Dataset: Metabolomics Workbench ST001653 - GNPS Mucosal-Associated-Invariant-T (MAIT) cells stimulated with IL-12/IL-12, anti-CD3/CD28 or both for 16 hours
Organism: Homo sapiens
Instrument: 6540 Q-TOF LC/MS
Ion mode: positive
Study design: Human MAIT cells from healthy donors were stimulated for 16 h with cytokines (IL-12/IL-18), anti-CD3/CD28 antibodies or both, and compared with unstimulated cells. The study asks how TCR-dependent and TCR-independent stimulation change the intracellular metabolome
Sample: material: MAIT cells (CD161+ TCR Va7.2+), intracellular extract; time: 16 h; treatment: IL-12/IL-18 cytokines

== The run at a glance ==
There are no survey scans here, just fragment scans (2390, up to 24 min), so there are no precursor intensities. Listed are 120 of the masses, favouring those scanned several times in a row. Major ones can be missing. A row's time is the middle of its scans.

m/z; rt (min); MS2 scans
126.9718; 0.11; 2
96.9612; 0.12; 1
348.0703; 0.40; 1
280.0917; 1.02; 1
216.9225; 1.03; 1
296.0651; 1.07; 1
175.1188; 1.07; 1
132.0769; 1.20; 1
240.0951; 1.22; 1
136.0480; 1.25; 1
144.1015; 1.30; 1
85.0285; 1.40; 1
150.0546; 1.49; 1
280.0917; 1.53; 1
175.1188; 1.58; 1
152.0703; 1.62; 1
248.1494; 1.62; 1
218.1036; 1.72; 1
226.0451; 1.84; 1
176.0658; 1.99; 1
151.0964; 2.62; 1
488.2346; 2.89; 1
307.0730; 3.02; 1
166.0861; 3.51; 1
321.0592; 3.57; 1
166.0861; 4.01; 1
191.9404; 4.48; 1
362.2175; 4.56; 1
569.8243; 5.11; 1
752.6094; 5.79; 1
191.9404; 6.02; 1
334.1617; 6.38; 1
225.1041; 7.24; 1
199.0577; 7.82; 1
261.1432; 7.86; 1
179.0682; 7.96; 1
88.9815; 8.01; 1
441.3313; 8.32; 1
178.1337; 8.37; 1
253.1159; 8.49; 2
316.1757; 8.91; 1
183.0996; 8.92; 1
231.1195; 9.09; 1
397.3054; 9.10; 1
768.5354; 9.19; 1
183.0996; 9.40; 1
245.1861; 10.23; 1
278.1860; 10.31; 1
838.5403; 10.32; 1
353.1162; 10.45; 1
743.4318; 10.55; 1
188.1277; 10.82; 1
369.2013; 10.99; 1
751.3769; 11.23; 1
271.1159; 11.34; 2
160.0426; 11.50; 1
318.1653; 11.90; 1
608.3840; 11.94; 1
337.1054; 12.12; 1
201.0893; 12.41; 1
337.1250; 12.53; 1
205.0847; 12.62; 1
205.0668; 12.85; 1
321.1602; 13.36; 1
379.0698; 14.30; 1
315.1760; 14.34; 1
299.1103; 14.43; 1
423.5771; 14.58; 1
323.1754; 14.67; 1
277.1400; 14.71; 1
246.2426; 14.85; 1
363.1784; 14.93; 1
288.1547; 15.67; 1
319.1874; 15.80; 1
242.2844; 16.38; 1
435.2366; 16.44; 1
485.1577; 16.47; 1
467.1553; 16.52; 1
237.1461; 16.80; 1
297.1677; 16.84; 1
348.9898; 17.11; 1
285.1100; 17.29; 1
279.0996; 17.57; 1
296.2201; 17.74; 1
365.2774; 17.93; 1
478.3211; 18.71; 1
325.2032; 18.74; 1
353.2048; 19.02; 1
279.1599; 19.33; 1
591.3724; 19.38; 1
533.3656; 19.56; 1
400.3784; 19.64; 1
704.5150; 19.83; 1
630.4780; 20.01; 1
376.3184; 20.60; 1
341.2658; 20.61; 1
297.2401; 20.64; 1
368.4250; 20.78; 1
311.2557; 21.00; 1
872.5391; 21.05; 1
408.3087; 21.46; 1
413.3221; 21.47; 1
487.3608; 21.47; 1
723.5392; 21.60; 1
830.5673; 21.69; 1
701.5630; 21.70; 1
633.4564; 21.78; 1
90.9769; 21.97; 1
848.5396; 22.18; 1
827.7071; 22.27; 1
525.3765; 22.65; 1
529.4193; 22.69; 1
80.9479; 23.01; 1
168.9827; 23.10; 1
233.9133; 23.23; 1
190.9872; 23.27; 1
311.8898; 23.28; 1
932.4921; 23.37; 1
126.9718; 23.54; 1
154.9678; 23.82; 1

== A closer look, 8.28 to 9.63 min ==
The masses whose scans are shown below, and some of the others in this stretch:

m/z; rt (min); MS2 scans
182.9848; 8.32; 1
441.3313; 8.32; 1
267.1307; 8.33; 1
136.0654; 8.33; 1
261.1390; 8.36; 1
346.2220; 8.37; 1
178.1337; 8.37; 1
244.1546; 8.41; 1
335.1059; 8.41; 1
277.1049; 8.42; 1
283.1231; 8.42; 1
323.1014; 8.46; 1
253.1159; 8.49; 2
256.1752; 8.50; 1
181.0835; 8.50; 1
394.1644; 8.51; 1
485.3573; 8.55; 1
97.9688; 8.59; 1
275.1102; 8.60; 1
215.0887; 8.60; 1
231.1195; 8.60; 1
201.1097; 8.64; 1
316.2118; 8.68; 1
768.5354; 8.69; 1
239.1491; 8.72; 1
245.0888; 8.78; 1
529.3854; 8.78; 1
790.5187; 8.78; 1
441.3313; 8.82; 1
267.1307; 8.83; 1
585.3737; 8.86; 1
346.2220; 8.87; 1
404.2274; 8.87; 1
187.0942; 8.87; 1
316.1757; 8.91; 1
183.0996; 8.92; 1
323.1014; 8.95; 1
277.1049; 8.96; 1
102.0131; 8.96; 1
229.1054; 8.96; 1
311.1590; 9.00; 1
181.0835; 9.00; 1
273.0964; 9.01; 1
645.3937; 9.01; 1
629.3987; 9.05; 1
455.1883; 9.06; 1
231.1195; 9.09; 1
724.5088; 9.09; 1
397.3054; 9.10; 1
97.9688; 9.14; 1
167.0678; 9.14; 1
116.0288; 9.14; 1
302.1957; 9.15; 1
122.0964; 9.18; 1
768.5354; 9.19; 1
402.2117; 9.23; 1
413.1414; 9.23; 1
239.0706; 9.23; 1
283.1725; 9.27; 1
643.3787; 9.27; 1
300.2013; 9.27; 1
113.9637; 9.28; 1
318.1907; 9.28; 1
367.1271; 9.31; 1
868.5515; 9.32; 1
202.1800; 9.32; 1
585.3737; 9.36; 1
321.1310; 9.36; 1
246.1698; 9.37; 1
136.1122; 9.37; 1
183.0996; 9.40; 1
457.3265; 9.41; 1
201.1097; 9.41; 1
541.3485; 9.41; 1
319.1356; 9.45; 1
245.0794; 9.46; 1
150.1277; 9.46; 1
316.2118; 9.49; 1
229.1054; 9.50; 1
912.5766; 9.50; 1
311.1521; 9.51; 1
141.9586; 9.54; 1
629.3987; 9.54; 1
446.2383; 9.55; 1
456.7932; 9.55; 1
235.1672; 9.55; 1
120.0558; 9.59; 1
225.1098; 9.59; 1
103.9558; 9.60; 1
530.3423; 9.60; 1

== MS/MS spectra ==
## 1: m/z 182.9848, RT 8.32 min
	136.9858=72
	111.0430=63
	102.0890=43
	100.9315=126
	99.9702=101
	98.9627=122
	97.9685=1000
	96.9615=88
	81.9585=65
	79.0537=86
Likely inorganic or metal-containing ion.

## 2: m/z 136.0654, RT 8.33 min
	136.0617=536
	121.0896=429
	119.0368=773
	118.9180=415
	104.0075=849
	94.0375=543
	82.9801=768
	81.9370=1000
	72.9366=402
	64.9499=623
Unknown.

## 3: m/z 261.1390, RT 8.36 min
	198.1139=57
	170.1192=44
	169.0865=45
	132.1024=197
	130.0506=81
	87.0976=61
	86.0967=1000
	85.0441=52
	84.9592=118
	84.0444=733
Small ions: 132.1024 C6H14NO2+, 86.0967 C5H12N+, 84.0444 C4H6NO+. Commonly read as 86.0967 (leucine or isoleucine immonium), 84.0444 (glutamate or glutamine fragment), though other structures fit.

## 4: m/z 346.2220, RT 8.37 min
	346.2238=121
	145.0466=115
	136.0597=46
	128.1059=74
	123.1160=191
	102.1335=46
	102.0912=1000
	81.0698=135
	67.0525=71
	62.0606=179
Likely formula C17H31NO6 ([M+H]+, ion C17H32NO6+).
Peak formulas, by exact mass: 346.2238 = C17H32NO6+ (precursor); 136.0597 = C4H10NO4+; 128.1059 = C7H14NO+; 123.1160 = C9H15+; 102.0912 = C5H12NO+; 81.0698 = C6H9+; 62.0606 = C2H8NO+
Candidates for C17H31NO6 [M+H]+, with the chance of each: CC1(C)CC(OC(=O)CCC(=O)OCCO)CC(C)(C)N1CCO (in silico) (16%); CC1(C)CC(OCCOC(=O)CCC(=O)O)CC(C)(C)N1CCO (in silico) (5%); not listed (79%)

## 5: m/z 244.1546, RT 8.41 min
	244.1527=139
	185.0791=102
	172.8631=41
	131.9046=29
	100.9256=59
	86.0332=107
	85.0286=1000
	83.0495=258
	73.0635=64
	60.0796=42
[M+H]+ of CAR 5:1, C12H21NO4 (rule-based lipid annotation). The chain is known only by its carbons and double bonds.
Peak formulas, by exact mass: 244.1527 = C12H22NO4+ (precursor); 85.0286 = C4H5O2+; 83.0495 = C5H7O+

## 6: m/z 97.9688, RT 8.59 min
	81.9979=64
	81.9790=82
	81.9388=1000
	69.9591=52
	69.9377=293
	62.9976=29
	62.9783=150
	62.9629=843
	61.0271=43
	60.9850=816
Likely inorganic or metal-containing ion.

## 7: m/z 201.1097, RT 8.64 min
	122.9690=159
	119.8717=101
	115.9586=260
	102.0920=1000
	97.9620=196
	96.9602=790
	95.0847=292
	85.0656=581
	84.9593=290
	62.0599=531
Small ions: 95.0847 C7H11+, 62.0599 C2H8NO+.

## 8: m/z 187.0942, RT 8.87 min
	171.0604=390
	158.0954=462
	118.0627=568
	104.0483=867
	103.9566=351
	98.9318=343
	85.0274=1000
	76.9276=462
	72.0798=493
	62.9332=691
Small ions: 85.0274 C4H5O2+.

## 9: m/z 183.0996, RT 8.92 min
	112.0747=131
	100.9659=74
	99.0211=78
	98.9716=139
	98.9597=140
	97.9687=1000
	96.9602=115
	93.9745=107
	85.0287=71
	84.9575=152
Likely inorganic or metal-containing ion.

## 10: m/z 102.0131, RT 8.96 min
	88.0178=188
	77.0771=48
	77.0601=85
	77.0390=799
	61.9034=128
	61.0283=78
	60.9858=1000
Likely inorganic or metal-containing ion. This scan alone may not settle the call.

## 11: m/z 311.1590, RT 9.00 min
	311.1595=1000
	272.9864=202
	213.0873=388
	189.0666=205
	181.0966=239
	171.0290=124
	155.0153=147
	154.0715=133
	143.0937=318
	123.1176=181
Ranked ion formulas (unconfirmed): C15H23N2O5+, score 0.68. If right, neutral C15H22N2O5, [M+H]+. Under C15H23N2O5+: fragments: 213.0873 C9H13N2O4+, 181.0966 C9H13N2O2+, 171.0290 C7H7O5+, 154.0715 C4H12NO5+, 123.1176 C9H15+.

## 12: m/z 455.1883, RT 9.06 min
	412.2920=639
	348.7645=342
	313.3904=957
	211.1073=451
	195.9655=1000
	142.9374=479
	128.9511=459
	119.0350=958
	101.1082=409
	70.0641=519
Small ions: 70.0641 C4H8N+. Commonly read as 70.0641 (proline immonium), though other structures fit.

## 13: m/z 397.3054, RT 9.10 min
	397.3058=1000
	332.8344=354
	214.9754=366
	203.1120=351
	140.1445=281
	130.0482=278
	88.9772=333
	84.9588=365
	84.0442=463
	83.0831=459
Ion formula probably C22H41N2O4+. Much of the strong signal is not assigned to this ion.

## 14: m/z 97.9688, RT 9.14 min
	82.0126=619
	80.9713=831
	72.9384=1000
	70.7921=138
Likely inorganic or metal-containing ion.

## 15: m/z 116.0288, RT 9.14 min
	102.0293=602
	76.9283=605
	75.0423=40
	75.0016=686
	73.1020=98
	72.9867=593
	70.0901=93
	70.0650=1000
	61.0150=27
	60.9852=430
No annotation.

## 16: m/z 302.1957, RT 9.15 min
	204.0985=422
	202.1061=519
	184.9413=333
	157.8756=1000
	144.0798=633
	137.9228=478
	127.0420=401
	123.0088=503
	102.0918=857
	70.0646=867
Ion formula probably C15H28NO5+.
Peak formulas, by exact mass: 202.1061 = C9H16NO4+; 144.0798 = C10H10N+; 127.0420 = C9H5N+•; 102.0918 = C5H12NO+; 70.0646 = C4H8N+

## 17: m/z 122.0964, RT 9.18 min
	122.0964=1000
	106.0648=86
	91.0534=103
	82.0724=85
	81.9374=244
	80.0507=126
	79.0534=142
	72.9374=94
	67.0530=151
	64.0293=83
Likely formula C8H11N ([M+H]+, ion C8H12N+).

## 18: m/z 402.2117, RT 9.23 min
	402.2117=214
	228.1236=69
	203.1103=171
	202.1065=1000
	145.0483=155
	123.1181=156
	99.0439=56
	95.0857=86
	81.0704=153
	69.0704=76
Likely formula C19H31NO8 ([M+H]+, ion C19H32NO8+). Class: Carboxylic acids and derivatives.
Peak formulas, by exact mass: 402.2117 = C19H32NO8+ (precursor); 228.1236 = C11H18NO4+; 202.1065 = C9H16NO4+; 99.0439 = C5H7O2+; 95.0857 = C7H11+; 81.0704 = C6H9+; 69.0704 = C5H9+
Candidates for C19H31NO8 [M+H]+, with the chance of each: CC1(C)CC(OC(=O)CCC(=O)O)CC(C)(C)N1CCOC(=O)CCC(=O)O (in silico) (22%); not listed (78%)

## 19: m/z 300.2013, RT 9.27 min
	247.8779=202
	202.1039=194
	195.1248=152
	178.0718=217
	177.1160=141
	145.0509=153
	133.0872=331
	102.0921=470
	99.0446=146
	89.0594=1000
The ion is C12H30NO7+. This scan alone may not settle the call.
Peak formulas, by exact mass: 195.1248 = C11H17NO2+•; 99.0446 = C5H7O2+; 89.0594 = C4H9O2+

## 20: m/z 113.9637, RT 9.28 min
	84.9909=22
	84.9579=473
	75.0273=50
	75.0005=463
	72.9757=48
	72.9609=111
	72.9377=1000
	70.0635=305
Likely inorganic or metal-containing ion. This scan alone may not settle the call.

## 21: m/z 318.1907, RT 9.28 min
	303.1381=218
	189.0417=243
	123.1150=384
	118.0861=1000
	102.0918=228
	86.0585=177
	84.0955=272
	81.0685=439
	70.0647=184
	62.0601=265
Small ions: 118.0861 C5H12NO2+, 102.0918 C5H12NO+, 70.0647 C4H8N+, 62.0601 C2H8NO+. Commonly read as 70.0647 (proline immonium), though other structures fit.

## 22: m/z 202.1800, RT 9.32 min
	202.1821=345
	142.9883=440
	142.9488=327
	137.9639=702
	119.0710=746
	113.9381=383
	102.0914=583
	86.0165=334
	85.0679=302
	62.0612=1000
Ion formula probably C11H24NO2+. Much of the strong signal is not assigned to this ion.

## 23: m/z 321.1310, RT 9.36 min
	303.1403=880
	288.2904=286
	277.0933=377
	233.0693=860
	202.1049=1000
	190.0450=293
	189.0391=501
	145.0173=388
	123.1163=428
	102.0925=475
Small ions: 123.1163 C9H15+.

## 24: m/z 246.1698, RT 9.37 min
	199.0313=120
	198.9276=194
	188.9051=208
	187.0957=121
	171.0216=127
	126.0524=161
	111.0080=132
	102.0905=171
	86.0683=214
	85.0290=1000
The ion is C12H24NO4+.
Peak formulas, by exact mass: 187.0957 = C9H15O4+; 111.0080 = C5H3O3+; 102.0905 = C5H12NO+; 85.0290 = C4H5O2+

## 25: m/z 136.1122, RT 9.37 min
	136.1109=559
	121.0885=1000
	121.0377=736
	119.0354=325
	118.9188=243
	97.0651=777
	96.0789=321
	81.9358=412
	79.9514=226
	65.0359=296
The ion is C9H14N+. Much of the strong signal is not assigned to this ion.

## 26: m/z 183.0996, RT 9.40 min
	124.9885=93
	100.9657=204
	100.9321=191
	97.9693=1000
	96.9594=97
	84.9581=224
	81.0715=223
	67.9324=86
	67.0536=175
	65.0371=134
Likely inorganic or metal-containing ion. This scan alone may not settle the call.

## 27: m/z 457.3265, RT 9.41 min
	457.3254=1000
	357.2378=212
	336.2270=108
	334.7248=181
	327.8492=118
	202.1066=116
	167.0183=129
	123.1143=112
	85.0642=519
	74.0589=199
Unassigned.

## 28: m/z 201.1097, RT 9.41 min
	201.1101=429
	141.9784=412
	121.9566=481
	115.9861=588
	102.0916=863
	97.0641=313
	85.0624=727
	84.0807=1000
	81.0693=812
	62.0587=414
Small ions: 84.0807 C5H10N+, 81.0693 C6H9+. Commonly read as 84.0807 (lysine or pipecolate immonium), though other structures fit.

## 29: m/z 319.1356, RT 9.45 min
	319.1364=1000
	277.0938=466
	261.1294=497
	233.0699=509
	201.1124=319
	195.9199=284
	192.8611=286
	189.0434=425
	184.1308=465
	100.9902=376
No confident match or formula.

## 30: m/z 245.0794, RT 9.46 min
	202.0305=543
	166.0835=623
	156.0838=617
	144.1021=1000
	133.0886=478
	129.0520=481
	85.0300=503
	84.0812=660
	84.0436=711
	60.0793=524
Small ions: 84.0812 C5H10N+, 84.0436 C4H6NO+. Commonly read as 84.0812 (lysine or pipecolate immonium), 84.0436 (glutamate or glutamine fragment), though other structures fit.

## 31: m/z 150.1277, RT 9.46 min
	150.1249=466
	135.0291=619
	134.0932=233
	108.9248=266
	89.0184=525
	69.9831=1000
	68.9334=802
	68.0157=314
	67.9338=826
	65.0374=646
Ion formula probably C10H16N+. Much of the strong signal is not assigned to this ion.

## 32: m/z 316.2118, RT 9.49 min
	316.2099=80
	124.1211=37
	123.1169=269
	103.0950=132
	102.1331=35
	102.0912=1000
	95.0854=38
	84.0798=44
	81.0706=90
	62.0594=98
Likely formula C16H29NO5 ([M+H]+, ion C16H30NO5+). Class: Fatty Acyls.
Peak formulas, by exact mass: 316.2099 = C16H30NO5+ (precursor); 123.1169 = C9H15+; 102.0912 = C5H12NO+; 84.0798 = C5H10N+; 81.0706 = C6H9+; 62.0594 = C2H8NO+
Candidates for C16H29NO5 [M+H]+, with the chance of each: COC(=O)CCC(=O)OCCN1C(C)(C)CC(O)CC1(C)C (11%); CC1(C)CC(OC(=O)CCCC(=O)O)CC(C)(C)N1CCO (in silico) (3%); COC(=O)CCC(=O)OC1CC(C)(C)N(CCO)C(C)(C)C1 (in silico) (3%); not listed (83%)

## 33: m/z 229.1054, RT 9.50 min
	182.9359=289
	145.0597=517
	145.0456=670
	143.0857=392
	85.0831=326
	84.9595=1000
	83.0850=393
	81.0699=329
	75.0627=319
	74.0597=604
Small ions: 143.0857 C11H11+, 83.0850 C6H11+, 81.0699 C6H9+, 74.0597 C3H8NO+.

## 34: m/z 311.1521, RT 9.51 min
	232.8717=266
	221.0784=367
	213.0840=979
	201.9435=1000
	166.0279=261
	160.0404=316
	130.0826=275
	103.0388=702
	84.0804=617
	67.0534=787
Small ions: 103.0388 C4H7O3+, 84.0804 C5H10N+, 67.0534 C5H7+. Commonly read as 84.0804 (lysine or pipecolate immonium), though other structures fit.

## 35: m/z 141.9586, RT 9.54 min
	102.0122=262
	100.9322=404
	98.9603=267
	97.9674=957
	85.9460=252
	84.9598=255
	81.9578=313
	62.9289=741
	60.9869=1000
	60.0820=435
Likely inorganic or metal-containing ion.

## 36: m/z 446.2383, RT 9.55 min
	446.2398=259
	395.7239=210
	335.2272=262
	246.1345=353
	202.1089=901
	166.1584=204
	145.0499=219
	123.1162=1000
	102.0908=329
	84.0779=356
Small ions: 166.1584 C11H20N+, 123.1162 C9H15+.

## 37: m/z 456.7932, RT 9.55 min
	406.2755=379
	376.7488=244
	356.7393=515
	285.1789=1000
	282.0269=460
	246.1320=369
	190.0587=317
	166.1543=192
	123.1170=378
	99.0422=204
Small ions: 123.1170 C9H15+.

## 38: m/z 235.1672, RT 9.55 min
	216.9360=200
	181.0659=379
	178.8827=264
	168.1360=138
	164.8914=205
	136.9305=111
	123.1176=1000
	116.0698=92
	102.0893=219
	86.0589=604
Small ions: 123.1176 C9H15+.

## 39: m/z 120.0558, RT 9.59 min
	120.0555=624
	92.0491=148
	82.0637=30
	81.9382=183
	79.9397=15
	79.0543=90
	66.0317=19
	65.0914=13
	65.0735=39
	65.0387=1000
Likely Benzotriazole, c1ccc2n[nH]nc2c1 (C6H5N3, [M+H]+).
Peak formulas, by exact mass: 120.0555 = C6H6N3+ (precursor); 65.0387 = C5H5+
Candidates for C6H5N3 [M+H]+, with the chance of each: Benzotriazole, c1ccc2n[nH]nc2c1 (90%); not listed (10%)

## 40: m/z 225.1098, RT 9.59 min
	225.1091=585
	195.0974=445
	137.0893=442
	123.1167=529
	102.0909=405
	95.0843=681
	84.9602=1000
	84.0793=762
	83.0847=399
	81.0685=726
Small ions: 123.1167 C9H15+, 83.0847 C6H11+.

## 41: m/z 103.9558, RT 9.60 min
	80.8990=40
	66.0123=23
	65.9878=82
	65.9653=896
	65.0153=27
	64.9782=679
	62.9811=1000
Likely inorganic or metal-containing ion.

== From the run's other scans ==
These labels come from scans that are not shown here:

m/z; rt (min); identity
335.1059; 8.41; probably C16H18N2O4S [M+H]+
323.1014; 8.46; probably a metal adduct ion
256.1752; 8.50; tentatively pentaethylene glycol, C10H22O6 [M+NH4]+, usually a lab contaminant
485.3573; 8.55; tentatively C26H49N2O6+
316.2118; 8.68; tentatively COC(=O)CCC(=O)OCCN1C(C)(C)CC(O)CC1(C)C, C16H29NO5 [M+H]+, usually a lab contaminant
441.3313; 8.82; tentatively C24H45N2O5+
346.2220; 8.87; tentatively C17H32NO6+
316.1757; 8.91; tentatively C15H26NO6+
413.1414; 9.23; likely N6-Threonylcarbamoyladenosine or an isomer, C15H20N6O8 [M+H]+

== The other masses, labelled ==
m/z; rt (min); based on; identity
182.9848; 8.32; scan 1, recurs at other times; probably an inorganic or metal-containing ion (perhaps background, or a peak's tail)
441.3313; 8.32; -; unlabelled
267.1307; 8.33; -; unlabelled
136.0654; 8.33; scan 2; unlabelled
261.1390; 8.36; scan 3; unlabelled
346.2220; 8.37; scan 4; probably C17H31NO6 [M+H]+
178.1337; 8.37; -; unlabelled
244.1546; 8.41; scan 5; CAR 5:1, C12H21NO4 [M+H]+
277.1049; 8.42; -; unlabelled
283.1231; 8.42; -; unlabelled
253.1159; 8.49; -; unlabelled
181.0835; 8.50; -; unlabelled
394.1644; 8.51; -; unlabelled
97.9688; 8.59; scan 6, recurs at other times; probably an inorganic or metal-containing ion (perhaps background, or a peak's tail)
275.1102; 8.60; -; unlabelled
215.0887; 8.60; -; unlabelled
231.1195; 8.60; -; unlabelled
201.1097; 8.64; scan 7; unlabelled
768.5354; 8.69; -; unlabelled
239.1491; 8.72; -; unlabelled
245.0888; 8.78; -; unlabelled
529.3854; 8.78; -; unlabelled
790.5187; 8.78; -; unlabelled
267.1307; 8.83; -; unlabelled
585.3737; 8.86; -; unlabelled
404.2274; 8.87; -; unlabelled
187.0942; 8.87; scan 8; unlabelled
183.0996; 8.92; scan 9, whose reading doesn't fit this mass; unlabelled
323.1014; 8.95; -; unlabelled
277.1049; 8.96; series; probably a PEG-type polymer or detergent, one of a series 44.026 Da apart in neutral mass
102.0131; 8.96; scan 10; probably an inorganic or metal-containing ion
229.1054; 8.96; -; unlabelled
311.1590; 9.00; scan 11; unlabelled
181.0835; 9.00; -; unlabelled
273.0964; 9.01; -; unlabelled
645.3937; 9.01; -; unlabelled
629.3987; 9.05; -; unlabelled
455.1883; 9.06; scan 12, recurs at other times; unlabelled (perhaps background, or a peak's tail)
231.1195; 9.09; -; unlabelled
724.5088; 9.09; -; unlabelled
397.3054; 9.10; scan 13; tentatively C22H41N2O4+ (the spectrum may be mixed)
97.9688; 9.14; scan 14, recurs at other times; probably an inorganic or metal-containing ion (perhaps background, or a peak's tail)
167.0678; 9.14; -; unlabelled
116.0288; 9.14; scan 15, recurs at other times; unlabelled (perhaps background, or a peak's tail)
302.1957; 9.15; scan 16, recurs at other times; tentatively C15H28NO5+ (perhaps background, or a peak's tail)
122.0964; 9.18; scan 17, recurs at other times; probably C8H11N [M+H]+ (perhaps background, or a peak's tail)
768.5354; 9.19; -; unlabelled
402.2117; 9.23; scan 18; probably C19H31NO8 [M+H]+
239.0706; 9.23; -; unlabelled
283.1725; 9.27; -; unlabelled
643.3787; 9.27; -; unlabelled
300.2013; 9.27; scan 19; probably C12H30NO7+, in a PEG-type series, so probably a contaminant
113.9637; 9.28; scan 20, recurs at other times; probably an inorganic or metal-containing ion (perhaps background, or a peak's tail)
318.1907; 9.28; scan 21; unlabelled
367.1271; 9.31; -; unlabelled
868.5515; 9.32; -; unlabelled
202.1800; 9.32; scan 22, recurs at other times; tentatively C11H24NO2+ (the spectrum may be mixed) (perhaps background, or a peak's tail)
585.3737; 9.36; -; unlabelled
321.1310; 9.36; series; probably a PEG-type polymer or detergent, one of a series 44.026 Da apart in neutral mass
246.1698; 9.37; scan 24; C12H24NO4+
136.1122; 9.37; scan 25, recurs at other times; probably C9H14N+ (the spectrum may be mixed) (perhaps background, or a peak's tail)
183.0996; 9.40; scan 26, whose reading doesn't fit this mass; unlabelled
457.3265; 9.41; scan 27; unlabelled
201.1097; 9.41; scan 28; unlabelled
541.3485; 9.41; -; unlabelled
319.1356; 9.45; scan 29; unlabelled
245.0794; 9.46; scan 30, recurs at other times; unlabelled (perhaps background, or a peak's tail)
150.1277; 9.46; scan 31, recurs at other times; tentatively C10H16N+ (the spectrum may be mixed) (perhaps background, or a peak's tail)
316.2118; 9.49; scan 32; probably C16H29NO5 [M+H]+
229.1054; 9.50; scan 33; unlabelled
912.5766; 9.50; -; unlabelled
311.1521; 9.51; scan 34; unlabelled
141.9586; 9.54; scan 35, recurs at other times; probably an inorganic or metal-containing ion (perhaps background, or a peak's tail)
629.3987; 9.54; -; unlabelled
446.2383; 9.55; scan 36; unlabelled
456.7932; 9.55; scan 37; unlabelled
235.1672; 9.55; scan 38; unlabelled
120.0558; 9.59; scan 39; likely Benzotriazole, C6H5N3 [M+H]+, usually a lab contaminant
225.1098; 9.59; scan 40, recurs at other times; unlabelled (perhaps background, or a peak's tail)
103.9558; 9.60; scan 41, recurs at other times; probably an inorganic or metal-containing ion (perhaps background, or a peak's tail)
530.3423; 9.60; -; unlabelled